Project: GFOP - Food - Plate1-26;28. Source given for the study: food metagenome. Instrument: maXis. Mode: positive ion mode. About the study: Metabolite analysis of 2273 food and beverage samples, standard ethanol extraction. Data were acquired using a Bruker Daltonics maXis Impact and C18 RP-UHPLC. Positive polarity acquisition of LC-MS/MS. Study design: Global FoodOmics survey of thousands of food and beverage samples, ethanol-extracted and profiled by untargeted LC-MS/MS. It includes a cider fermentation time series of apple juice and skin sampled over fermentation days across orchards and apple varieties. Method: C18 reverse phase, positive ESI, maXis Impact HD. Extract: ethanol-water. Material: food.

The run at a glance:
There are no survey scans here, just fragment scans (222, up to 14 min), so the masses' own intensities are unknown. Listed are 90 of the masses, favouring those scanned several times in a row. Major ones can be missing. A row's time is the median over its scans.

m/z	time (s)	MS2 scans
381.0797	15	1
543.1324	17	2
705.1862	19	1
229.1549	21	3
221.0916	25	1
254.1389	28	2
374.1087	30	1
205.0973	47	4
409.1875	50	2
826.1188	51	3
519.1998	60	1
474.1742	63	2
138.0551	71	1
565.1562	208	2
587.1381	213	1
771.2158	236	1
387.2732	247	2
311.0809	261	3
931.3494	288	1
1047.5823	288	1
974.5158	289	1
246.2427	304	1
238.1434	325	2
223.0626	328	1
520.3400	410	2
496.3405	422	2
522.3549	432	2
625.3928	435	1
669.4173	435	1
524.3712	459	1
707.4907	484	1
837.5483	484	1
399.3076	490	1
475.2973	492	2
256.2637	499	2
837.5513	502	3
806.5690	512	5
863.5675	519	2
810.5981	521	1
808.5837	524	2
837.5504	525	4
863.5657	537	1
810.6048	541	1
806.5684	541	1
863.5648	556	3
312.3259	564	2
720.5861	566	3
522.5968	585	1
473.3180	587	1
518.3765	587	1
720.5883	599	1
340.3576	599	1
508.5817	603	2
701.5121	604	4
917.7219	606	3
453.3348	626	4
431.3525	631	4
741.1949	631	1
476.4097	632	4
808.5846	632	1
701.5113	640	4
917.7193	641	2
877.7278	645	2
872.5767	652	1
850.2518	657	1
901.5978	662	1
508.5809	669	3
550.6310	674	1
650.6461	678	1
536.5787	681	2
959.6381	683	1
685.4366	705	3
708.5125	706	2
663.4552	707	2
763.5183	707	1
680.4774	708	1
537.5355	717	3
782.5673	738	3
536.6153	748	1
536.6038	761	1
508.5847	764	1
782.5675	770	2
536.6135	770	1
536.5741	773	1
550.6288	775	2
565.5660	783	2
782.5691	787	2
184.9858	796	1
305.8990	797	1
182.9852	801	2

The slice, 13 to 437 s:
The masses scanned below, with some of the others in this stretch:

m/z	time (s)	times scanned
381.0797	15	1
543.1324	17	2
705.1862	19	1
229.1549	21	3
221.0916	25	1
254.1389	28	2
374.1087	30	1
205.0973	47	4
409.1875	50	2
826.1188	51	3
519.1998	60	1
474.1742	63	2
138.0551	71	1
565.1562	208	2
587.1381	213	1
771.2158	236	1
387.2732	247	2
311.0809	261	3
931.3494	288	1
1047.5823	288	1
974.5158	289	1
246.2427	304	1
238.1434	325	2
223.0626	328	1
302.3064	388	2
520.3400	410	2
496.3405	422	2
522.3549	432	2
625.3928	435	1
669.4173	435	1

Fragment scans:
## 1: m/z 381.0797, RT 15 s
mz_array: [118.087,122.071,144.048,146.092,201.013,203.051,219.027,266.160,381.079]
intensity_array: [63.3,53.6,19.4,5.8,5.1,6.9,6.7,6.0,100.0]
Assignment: Composition C15H18NaO10+; not identified further. A better scan would help confirm this.

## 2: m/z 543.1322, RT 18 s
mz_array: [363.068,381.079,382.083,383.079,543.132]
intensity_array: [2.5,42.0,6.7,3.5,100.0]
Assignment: C21H28NaO15+; most likely C21H28O15 as [M+Na]+. No structure assigned.

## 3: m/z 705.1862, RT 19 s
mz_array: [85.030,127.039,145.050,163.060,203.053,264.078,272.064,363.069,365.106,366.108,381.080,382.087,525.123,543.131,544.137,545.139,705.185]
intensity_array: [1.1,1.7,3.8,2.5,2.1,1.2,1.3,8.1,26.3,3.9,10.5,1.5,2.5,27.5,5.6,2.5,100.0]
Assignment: Tentative composition C27H38NaO20+. Estimated probability 0.59.
Peaks: 127.039 C6H7O3+; 145.050 C6H9O4+; 163.060 C6H11O5+; 203.053 C6H12NaO6+; 363.069 C15H16NaO9+; 365.106 C12H22NaO11+; 381.080 C15H18NaO10+; 525.123 C21H26NaO14+; 705.185 C27H38NaO20+ precursor

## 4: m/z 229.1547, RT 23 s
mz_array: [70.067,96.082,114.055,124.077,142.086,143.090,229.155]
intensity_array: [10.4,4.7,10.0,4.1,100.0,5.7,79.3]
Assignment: [M]+ of C11H21N2O3; best candidate, uncertain: Tmap, CC(C(=O)N1CCCC1C(=O)[O-])[N+](C)(C)C. Estimated probability 0.69.
Peaks: 96.082 C6H10N+; 114.055 C5H8NO2+; 124.077 C7H10NO+; 142.086 C7H12NO2+ (loss of C4H9NO); 229.155 C11H21N2O3+ precursor
Chance of each structure: Tmap, CC(C(=O)N1CCCC1C(=O)[O-])[N+](C)(C)C as [M]+: 69%; C[N+](C)(C)CCC(=O)N1CCCC1C(=O)O as [M]+ (in silico): 3%; not listed: 28%

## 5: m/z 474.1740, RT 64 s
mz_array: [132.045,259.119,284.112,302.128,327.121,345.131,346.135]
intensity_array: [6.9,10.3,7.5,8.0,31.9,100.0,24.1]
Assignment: Composition C20H24N7O7+; not identified further.

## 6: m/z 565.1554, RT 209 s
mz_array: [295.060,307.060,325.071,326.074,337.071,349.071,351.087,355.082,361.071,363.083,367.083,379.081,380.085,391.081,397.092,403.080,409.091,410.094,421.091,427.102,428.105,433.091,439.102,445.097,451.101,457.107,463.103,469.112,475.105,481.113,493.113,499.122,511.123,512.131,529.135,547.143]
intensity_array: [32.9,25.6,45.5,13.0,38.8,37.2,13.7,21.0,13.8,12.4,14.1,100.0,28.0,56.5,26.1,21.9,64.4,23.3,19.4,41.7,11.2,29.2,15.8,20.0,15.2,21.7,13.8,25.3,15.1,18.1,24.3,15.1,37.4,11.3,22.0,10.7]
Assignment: Composition C26H29O14+; not identified further.

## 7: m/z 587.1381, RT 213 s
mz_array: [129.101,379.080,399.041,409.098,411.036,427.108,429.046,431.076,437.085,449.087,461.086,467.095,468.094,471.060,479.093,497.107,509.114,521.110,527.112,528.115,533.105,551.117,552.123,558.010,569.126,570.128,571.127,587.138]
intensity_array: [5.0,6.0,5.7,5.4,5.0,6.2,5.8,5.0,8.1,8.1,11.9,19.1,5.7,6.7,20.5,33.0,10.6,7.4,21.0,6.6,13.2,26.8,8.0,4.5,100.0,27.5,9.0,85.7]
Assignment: [M+Na]+ of C26H28O14; best candidate, uncertain: Schaftoside, O=c1cc(-c2ccc(O)cc2)oc2c(C3OCC(O)C(O)C3O)c(O)c(C3OC(CO)C(O)C(O)C3O)c(O)c12.

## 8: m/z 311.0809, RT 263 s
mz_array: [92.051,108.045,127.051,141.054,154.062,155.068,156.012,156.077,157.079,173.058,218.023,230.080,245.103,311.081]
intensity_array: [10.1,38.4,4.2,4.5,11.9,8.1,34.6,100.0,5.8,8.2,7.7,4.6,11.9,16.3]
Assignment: [M+H]+ of C12H14N4O4S, probably Sulfadimethoxine, COc1cc(NS(=O)(=O)c2ccc(N)cc2)nc(OC)n1. Estimated probability 0.79. Likely class: Benzene and substituted derivatives.
Peaks: 92.051 C6H6N+ from *c1ccc(N)cc1; 108.045 C6H6NO+; 127.051 C5H7N2O2+; 154.062 C6H8N3O2+ from *Nc1cc(OC)nc(OC)n1; 156.012 C6H6NO2S+ from *S(=O)(=O)c1ccc(N)cc1; 156.077 C6H10N3O2+ from *Nc1cc(OC)nc(OC)n1; 218.023 C6H8N3O4S+ from *S(=O)(=O)Nc1cc(OC)nc(OC)n1; 245.103 C12H13N4O2+ (loss of H2O2S); 311.081 C12H15N4O4S+ precursor
Chance of each structure for C12H14N4O4S [M+H]+: Sulfadimethoxine, COc1cc(NS(=O)(=O)c2ccc(N)cc2)nc(OC)n1: 79%; sulphamoprine, COc1cc(OC)nc(NS(=O)(=O)c2ccc(N)cc2)n1: 9%; Sulfadoxine, COc1ncnc(NS(=O)(=O)c2ccc(N)cc2)c1OC: 5%; not listed: 7%

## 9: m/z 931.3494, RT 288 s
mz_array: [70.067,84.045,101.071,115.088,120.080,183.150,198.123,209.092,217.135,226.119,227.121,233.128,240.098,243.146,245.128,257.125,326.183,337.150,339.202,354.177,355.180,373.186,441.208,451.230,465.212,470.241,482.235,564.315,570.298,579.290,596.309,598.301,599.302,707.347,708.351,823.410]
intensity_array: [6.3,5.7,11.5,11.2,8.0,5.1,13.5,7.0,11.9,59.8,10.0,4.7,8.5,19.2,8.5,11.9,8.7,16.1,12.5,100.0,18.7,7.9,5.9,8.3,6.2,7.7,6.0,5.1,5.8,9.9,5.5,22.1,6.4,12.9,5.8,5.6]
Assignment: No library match. No formula scored well. Small ions: 101.071 C4H9N2O+, 84.045 C4H6NO+.

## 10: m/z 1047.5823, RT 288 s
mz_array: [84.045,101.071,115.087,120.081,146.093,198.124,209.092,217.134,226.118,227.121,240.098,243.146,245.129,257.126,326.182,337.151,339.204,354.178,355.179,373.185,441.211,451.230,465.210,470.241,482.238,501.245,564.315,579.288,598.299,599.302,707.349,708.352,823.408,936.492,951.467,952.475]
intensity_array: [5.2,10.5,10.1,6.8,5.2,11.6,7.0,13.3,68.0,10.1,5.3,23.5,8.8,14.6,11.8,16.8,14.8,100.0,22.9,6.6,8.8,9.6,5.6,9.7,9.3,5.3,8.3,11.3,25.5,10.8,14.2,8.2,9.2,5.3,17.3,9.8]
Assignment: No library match. No formula scored well. Small ions: 146.093 C5H12N3O2+, 120.081 C8H10N+, 115.087 C5H11N2O+, 101.071 C4H9N2O+.

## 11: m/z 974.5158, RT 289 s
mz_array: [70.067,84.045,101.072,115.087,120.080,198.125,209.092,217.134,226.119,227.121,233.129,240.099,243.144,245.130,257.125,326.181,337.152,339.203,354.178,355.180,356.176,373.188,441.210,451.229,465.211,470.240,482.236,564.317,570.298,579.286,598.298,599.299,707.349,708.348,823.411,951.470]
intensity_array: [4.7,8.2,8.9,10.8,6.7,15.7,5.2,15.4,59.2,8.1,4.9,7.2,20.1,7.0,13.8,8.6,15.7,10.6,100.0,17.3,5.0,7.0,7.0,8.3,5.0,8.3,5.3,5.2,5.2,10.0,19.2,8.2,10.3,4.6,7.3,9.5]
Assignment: Tentative composition C44H80NO22+. This ion alone may not settle the call. Estimated probability 0.61.
Peaks: 84.045 C4H6NO+; 120.080 C8H10N+; 257.125 C9H21O8+; 326.181 C13H28NO8+; 337.152 C17H23NO6+•; 339.203 C15H31O8+; 354.178 C14H28NO9+; 373.188 C18H29O8+; 451.229 C31H31O3+; 470.240 C23H36NO9+; 579.286 C23H47O16+; 707.349 C33H55O16+

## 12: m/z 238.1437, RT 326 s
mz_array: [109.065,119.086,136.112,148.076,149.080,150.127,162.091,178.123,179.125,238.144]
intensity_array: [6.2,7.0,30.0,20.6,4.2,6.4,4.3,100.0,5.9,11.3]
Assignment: C13H20NO3+; most likely C13H19NO3 as [M+H]+. No structure assigned. Estimated probability 0.86.
Peaks: 109.065 C7H9O+; 119.086 C9H11+; 136.112 C9H14N+; 148.076 C9H10NO+ (loss of C4H10O2); 162.091 C10H12NO+ (loss of C3H8O2); 178.123 C11H16NO+ (loss of C2H4O2); 238.144 C13H20NO3+ precursor

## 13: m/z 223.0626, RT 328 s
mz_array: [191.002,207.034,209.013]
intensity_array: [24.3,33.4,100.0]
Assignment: Reads as iron adduct ion (FeC7H19O4+). Estimated probability 0.79.

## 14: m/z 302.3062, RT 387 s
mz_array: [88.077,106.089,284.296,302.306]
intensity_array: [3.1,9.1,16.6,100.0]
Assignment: Composition C18H40NO2+; not identified further. A better scan would help confirm this. Estimated probability 0.97.
Peaks: 284.296 C18H38NO+ (loss of H2O); 302.306 C18H40NO2+ precursor
Chance of each structure: stearic acid, CCCCCCCCCCCCCCCCCC(=O)O as [M+NH4]+: 29%; 2,2'-(Tetradecylimino)diethanol, CCCCCCCCCCCCCCN(CCO)CCO as [M+H]+: 5%; not listed: 66%

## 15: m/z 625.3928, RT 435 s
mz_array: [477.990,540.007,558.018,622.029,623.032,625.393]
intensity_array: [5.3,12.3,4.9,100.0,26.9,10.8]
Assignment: Composition C32H58NaO10+; not identified further. This ion alone may not settle the call. Some main peaks are unassigned, so the spectrum may be mixed.

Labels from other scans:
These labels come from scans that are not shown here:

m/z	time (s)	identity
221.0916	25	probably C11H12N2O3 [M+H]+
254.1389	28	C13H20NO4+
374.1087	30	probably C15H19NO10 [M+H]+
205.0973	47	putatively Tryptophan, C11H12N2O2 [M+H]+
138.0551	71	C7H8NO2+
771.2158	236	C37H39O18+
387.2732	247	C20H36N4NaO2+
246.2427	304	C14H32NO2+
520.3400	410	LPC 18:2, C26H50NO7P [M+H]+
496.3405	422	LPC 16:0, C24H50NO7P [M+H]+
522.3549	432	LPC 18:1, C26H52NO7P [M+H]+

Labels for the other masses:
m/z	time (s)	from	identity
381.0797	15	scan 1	probably C15H18NaO10+
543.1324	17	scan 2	probably C21H28O15 [M+Na]+
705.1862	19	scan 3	tentatively C27H38NaO20+
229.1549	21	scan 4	tentatively Tmap, C11H21N2O3 [M]+
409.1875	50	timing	probably [2M+H]+ of the molecule that gives 205.0973 (putatively Tryptophan)
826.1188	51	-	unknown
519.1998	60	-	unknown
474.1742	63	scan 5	probably C20H24N7O7+
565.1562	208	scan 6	probably C26H29O14+
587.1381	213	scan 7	tentatively Schaftoside, C26H28O14 [M+Na]+
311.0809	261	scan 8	likely Sulfadimethoxine, C12H14N4O4S [M+H]+, often an added standard
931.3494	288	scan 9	unknown
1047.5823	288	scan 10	unknown
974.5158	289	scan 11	tentatively C44H80NO22+
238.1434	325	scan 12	probably C13H19NO3 [M+H]+
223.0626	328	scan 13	probably an iron adduct ion
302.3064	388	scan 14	probably C18H40NO2+
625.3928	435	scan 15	probably C32H58NaO10+ (the spectrum may be mixed)
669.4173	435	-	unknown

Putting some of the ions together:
- At 47 s, 2 masses probably come from one molecule, putatively Tryptophan (C11H12N2O2): 205.0973 [M+H]+ and 409.1875 [2M+H]+.